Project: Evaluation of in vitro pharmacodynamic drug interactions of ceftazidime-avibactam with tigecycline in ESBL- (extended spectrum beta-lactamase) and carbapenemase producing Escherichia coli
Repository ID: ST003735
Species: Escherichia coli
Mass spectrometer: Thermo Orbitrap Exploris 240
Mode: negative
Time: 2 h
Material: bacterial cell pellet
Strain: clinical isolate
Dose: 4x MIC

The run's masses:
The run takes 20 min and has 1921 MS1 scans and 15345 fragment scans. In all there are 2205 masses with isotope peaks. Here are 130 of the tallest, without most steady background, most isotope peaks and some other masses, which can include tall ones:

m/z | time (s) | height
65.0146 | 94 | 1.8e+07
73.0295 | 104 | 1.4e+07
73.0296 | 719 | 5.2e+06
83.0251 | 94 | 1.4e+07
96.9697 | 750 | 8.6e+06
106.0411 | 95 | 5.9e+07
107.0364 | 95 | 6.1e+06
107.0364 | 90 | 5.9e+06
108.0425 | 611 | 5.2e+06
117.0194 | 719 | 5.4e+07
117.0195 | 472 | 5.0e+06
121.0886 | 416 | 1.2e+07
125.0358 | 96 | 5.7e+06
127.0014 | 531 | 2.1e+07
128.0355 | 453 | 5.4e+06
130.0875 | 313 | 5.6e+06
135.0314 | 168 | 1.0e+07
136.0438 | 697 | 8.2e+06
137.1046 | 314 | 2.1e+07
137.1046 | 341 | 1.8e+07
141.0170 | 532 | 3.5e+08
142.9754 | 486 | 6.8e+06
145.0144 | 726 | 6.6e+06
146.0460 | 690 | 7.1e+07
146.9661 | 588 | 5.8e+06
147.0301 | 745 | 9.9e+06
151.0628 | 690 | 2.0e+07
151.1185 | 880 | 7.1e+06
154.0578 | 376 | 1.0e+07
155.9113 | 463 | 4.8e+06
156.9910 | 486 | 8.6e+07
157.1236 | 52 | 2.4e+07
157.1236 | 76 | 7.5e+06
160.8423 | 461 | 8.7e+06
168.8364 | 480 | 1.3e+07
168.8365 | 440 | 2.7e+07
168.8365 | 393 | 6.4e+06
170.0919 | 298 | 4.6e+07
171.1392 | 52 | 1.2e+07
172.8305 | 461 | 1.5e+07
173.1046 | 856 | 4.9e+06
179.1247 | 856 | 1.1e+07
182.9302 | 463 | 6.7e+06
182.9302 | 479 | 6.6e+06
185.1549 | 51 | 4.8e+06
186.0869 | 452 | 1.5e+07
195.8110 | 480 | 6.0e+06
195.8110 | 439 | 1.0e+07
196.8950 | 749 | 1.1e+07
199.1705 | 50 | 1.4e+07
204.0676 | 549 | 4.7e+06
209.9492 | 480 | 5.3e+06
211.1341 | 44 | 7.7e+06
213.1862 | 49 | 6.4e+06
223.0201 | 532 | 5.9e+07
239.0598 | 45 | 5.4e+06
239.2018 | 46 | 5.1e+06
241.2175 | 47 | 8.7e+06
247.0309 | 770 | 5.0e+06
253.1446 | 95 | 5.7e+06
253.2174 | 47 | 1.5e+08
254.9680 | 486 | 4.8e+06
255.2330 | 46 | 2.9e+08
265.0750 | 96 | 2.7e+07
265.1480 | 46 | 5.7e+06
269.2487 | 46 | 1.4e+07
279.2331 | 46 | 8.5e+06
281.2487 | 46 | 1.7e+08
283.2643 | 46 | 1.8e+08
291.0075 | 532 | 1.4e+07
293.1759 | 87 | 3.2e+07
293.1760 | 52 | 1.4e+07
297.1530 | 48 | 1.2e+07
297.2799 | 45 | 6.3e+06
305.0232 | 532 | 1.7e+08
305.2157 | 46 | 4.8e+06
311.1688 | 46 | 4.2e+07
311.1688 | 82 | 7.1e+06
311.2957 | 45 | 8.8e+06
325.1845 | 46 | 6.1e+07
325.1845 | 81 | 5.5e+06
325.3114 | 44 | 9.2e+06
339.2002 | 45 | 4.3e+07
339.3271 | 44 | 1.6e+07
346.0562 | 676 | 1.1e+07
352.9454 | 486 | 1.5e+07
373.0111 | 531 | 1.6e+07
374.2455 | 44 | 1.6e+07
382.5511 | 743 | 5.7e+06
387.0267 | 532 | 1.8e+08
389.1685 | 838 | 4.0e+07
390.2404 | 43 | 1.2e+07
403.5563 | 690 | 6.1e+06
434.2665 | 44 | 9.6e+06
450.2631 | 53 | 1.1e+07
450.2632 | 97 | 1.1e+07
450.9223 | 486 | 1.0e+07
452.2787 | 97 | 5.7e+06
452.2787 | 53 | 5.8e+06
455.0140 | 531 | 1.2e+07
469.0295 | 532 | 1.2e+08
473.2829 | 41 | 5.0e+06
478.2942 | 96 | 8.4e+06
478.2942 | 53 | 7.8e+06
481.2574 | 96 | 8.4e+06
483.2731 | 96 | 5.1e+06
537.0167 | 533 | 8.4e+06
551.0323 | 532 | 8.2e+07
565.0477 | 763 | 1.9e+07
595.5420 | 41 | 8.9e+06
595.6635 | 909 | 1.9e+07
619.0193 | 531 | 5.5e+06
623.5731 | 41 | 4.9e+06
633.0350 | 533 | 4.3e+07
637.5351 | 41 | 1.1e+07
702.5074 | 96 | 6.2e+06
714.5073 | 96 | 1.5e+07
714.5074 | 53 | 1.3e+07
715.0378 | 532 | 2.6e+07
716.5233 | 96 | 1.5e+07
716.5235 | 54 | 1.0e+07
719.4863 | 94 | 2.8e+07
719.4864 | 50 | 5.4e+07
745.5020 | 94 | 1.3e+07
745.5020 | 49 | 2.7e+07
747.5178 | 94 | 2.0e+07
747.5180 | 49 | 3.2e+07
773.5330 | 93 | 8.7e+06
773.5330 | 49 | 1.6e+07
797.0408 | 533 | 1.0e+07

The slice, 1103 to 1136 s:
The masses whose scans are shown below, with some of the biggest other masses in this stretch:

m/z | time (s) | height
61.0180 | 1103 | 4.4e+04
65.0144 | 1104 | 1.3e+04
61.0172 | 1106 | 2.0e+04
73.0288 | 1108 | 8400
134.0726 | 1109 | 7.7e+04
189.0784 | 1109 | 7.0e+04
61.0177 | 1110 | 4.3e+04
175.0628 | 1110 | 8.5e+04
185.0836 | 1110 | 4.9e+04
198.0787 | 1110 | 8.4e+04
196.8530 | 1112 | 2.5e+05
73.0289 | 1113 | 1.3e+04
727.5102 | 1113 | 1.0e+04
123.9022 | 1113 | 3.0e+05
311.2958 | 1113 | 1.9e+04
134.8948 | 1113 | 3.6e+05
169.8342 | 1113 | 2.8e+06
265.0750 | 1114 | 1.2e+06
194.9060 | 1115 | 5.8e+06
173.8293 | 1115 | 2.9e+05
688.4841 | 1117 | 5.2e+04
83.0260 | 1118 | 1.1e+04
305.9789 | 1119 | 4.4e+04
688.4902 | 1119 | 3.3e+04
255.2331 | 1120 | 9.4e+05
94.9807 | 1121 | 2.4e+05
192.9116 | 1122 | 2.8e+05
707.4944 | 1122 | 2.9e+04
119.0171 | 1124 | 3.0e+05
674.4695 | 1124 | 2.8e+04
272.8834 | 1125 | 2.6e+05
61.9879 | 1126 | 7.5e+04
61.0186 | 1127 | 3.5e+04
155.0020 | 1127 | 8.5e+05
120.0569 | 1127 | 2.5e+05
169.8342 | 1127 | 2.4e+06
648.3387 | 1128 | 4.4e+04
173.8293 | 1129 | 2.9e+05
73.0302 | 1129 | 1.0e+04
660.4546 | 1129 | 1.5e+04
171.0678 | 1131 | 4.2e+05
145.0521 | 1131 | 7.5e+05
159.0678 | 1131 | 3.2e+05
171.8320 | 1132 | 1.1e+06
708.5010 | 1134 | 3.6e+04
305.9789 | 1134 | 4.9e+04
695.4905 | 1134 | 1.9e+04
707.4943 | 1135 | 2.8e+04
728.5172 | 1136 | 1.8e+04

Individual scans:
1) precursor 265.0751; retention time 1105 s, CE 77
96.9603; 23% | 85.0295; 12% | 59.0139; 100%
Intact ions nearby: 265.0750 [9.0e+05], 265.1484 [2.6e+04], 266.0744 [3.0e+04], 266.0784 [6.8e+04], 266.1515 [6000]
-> Likely formula C10H18O6S ([M-H]-, ion C10H17O6S-). A better scan would help confirm this. Confidence 0.72.
Peaks:
- 96.9603: HO4S-
- 85.0295: C4H5O2-
- 59.0139: C2H3O2-

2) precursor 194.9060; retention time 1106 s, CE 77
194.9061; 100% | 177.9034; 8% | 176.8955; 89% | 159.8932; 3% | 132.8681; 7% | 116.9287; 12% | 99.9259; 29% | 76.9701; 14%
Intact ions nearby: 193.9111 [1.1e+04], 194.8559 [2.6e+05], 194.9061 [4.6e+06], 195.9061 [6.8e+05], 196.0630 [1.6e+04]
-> Reads as inorganic or metal-containing ion. Confidence 0.80.

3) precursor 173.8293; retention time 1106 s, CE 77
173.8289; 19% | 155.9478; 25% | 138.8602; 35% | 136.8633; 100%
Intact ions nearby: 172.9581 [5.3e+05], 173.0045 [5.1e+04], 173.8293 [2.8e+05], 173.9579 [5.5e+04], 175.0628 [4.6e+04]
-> Reads as inorganic or metal-containing ion. Confidence 0.80.

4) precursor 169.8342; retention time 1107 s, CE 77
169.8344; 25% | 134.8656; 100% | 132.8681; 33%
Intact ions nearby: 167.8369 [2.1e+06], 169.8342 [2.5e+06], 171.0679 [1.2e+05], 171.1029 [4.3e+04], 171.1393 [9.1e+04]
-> Reads as inorganic or metal-containing ion. Confidence 0.65.

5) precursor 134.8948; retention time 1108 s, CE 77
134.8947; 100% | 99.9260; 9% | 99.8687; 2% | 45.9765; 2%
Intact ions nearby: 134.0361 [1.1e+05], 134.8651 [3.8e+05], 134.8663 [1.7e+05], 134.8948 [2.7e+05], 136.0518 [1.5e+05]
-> Reads as inorganic or metal-containing ion. A better scan would help confirm this. Confidence 0.78. The spectrum may be mixed.

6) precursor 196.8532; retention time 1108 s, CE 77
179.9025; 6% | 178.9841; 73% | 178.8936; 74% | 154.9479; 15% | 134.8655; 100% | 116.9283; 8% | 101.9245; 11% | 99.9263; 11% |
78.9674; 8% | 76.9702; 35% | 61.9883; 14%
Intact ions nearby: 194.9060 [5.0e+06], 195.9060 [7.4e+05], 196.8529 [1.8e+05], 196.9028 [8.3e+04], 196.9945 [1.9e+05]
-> Reads as inorganic or metal-containing ion. Confidence 0.80. The spectrum may be mixed.

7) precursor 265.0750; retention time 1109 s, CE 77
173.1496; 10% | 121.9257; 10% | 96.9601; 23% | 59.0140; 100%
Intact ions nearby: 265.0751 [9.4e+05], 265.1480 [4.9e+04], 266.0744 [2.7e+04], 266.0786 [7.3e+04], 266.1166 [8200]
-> Ion formula probably C10H17O6S-. Confidence 0.81.
Peaks:
- 96.9601: HO4S-
- 59.0140: C2H3O2-

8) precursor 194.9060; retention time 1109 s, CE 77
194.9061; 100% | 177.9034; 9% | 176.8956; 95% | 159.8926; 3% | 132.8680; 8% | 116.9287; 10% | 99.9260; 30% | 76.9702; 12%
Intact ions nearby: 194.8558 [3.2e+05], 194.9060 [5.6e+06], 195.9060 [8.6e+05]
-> Reads as inorganic or metal-containing ion. Confidence 0.80.

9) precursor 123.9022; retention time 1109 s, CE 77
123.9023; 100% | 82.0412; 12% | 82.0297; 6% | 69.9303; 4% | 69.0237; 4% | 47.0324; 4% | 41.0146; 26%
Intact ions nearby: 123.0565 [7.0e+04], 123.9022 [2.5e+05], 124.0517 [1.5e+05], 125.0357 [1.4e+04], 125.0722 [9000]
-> Unassigned.

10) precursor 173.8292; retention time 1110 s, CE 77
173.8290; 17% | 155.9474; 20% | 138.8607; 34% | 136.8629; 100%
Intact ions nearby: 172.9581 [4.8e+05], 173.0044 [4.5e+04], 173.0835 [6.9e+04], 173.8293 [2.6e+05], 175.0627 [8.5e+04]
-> Reads as inorganic or metal-containing ion. Confidence 0.80.

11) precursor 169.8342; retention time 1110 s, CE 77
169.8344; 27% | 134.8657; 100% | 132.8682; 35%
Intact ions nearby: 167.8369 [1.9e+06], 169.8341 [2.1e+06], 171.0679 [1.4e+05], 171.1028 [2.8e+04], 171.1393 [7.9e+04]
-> Reads as inorganic or metal-containing ion. Confidence 0.65.

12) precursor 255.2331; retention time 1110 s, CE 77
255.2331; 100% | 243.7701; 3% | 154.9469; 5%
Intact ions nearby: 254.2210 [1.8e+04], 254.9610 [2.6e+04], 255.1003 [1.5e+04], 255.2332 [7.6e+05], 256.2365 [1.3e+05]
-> Ion formula C16H31O2-; adduct and structure open. A better scan would help confirm this.

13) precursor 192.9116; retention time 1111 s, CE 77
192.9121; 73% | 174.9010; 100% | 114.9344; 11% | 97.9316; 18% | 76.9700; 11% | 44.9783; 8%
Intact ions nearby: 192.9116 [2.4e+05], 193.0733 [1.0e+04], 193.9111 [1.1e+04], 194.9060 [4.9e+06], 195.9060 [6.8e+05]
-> Reads as inorganic or metal-containing ion. A better scan would help confirm this. Confidence 0.78.

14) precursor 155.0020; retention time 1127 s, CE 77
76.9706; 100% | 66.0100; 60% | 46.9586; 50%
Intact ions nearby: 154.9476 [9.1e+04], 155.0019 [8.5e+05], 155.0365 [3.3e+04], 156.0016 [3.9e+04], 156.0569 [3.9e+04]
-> Ion formula probably C3H7O5S-.

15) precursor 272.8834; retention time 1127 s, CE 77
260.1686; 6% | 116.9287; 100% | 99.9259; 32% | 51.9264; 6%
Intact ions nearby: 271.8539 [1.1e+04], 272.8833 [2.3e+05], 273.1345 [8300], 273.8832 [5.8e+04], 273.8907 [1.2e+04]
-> Reads as inorganic or metal-containing ion. Confidence 0.65.

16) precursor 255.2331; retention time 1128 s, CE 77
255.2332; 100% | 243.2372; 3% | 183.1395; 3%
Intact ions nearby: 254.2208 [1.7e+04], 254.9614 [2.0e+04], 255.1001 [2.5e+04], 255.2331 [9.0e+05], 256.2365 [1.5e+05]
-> Ion formula probably C16H31O2-. A better scan would help confirm this.

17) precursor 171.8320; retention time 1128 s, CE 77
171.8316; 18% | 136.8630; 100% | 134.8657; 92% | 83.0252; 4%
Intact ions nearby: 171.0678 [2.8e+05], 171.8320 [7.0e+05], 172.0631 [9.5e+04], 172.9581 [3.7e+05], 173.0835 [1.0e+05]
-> Reads as inorganic or metal-containing ion. A better scan would help confirm this. Confidence 0.78.

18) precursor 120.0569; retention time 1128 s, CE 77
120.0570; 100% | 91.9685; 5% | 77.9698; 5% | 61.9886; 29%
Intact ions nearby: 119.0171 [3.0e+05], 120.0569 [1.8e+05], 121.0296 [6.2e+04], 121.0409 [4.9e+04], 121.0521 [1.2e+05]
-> Ion formula C6H6N3-; adduct and structure open. A better scan would help confirm this.

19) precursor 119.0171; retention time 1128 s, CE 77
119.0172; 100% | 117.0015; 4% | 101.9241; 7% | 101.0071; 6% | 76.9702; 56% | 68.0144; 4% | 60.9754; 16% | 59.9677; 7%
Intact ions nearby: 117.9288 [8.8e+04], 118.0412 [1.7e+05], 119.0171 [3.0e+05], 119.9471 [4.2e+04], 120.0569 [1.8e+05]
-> Ion formula probably C4H7O2S-. Confidence 0.51. Class: Sulfonyls.
Peaks:
- 119.0172: precursor
- 101.0071: C4H5OS-
- 76.9702: CHO2S-
- 60.9754: CHOS-

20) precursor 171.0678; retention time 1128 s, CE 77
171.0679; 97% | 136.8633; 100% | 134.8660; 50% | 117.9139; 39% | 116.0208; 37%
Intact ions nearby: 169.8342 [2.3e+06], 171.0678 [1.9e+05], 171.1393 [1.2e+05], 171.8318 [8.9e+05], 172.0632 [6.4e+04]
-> Ion formula C9H7N4-; adduct and structure open. A better scan would help confirm this.

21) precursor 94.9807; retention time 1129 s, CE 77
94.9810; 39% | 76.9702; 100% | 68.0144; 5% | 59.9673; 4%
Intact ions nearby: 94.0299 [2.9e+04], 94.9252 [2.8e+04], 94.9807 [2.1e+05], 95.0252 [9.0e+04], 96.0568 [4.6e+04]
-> Ion formula CH3O3S-; adduct and structure open. A better scan would help confirm this. Confidence 0.98.
Structure candidates for CH4O3S [M-H]-, most likely first:
- Methanesulfonic acid, CS(=O)(=O)O 0.26
- C=S(=O)(O)O 0.05
- hydroxymethanesulfinic acid, O=S(O)CO 0.03
- something else 0.66
Peaks:
- 94.9810: precursor
- 76.9702: CHO2S-

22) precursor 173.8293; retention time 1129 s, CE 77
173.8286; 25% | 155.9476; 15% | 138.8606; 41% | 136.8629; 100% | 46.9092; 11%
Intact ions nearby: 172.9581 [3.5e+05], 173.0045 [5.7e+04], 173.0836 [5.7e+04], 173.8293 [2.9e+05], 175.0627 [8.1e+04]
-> Reads as inorganic or metal-containing ion. Confidence 0.80.

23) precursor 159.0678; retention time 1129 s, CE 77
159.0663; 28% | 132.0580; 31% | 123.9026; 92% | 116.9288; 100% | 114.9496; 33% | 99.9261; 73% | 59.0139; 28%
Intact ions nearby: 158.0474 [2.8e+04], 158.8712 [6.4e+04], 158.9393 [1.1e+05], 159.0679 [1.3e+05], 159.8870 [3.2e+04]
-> Ion formula C8H7N4-; adduct and structure open. A better scan would help confirm this. Some main peaks are unassigned, so the spectrum may be mixed. The spectrum may be mixed.

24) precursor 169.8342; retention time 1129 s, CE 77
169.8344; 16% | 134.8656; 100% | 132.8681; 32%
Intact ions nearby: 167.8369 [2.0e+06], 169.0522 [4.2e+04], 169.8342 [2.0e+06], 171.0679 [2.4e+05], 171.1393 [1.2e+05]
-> Reads as inorganic or metal-containing ion. A better scan would help confirm this. Confidence 0.78.

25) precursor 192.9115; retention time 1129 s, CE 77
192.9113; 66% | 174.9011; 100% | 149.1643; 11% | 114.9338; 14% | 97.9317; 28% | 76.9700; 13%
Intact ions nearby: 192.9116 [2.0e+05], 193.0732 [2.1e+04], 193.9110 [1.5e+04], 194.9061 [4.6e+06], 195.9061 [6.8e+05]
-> Reads as inorganic or metal-containing ion. A better scan would help confirm this. Confidence 0.78.

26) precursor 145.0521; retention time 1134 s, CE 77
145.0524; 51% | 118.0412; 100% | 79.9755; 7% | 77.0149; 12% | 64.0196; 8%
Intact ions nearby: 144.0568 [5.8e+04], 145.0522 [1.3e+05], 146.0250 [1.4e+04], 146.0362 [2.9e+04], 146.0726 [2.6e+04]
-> Likely formula C7H6N4 ([M-H]-, ion C7H5N4-). Confidence 0.98.
Peaks:
- 145.0524: precursor
- 118.0412: C6H4N3-
- 77.0149: C4HN2-
- 64.0196: C4H2N-

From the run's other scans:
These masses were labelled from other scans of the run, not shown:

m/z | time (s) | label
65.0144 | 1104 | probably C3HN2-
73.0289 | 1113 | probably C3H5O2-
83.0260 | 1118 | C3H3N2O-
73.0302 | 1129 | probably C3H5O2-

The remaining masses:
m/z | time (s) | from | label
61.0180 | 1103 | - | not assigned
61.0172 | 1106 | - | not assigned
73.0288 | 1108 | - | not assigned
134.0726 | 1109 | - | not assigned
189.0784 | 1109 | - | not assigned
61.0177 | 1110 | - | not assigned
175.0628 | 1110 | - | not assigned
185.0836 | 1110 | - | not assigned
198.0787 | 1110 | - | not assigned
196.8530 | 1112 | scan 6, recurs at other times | probably an inorganic or metal-containing ion (perhaps background, or a peak's tail)
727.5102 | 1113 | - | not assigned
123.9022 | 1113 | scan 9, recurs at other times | not assigned (perhaps background, or a peak's tail)
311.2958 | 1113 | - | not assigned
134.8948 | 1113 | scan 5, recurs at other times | probably an inorganic or metal-containing ion (perhaps background, or a peak's tail)
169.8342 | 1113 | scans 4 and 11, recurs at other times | probably an inorganic or metal-containing ion (perhaps background, or a peak's tail)
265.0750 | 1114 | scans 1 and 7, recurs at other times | probably C10H18O6S [M-H]- (perhaps background, or a peak's tail)
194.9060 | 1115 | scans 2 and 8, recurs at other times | probably an inorganic or metal-containing ion (perhaps background, or a peak's tail)
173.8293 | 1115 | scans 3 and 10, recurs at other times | probably an inorganic or metal-containing ion (perhaps background, or a peak's tail)
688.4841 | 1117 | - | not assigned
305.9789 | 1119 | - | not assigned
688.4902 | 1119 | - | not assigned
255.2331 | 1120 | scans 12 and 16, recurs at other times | probably C16H31O2- (perhaps background, or a peak's tail)
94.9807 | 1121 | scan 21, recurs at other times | probably CH3O3S- (perhaps background, or a peak's tail)
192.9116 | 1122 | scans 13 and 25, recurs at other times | probably an inorganic or metal-containing ion (perhaps background, or a peak's tail)
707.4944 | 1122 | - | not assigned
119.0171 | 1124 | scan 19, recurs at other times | tentatively C4H7O2S- (perhaps background, or a peak's tail)
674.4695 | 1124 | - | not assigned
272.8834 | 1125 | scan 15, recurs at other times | probably an inorganic or metal-containing ion (perhaps background, or a peak's tail)
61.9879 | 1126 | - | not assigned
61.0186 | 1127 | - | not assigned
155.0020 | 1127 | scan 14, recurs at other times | tentatively C3H7O5S- (perhaps background, or a peak's tail)
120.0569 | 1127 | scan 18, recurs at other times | probably C6H6N3- (perhaps background, or a peak's tail)
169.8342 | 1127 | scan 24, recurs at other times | probably an inorganic or metal-containing ion (perhaps background, or a peak's tail)
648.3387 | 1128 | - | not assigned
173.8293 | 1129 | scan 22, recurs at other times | probably an inorganic or metal-containing ion (perhaps background, or a peak's tail)
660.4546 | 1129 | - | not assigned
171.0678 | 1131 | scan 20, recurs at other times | probably C9H7N4- (perhaps background, or a peak's tail)
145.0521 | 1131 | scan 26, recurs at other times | probably C7H6N4 [M-H]- (perhaps background, or a peak's tail)
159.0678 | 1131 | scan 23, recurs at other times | probably C8H7N4- (the spectrum may be mixed) (perhaps background, or a peak's tail)
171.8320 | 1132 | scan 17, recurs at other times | probably an inorganic or metal-containing ion (perhaps background, or a peak's tail)
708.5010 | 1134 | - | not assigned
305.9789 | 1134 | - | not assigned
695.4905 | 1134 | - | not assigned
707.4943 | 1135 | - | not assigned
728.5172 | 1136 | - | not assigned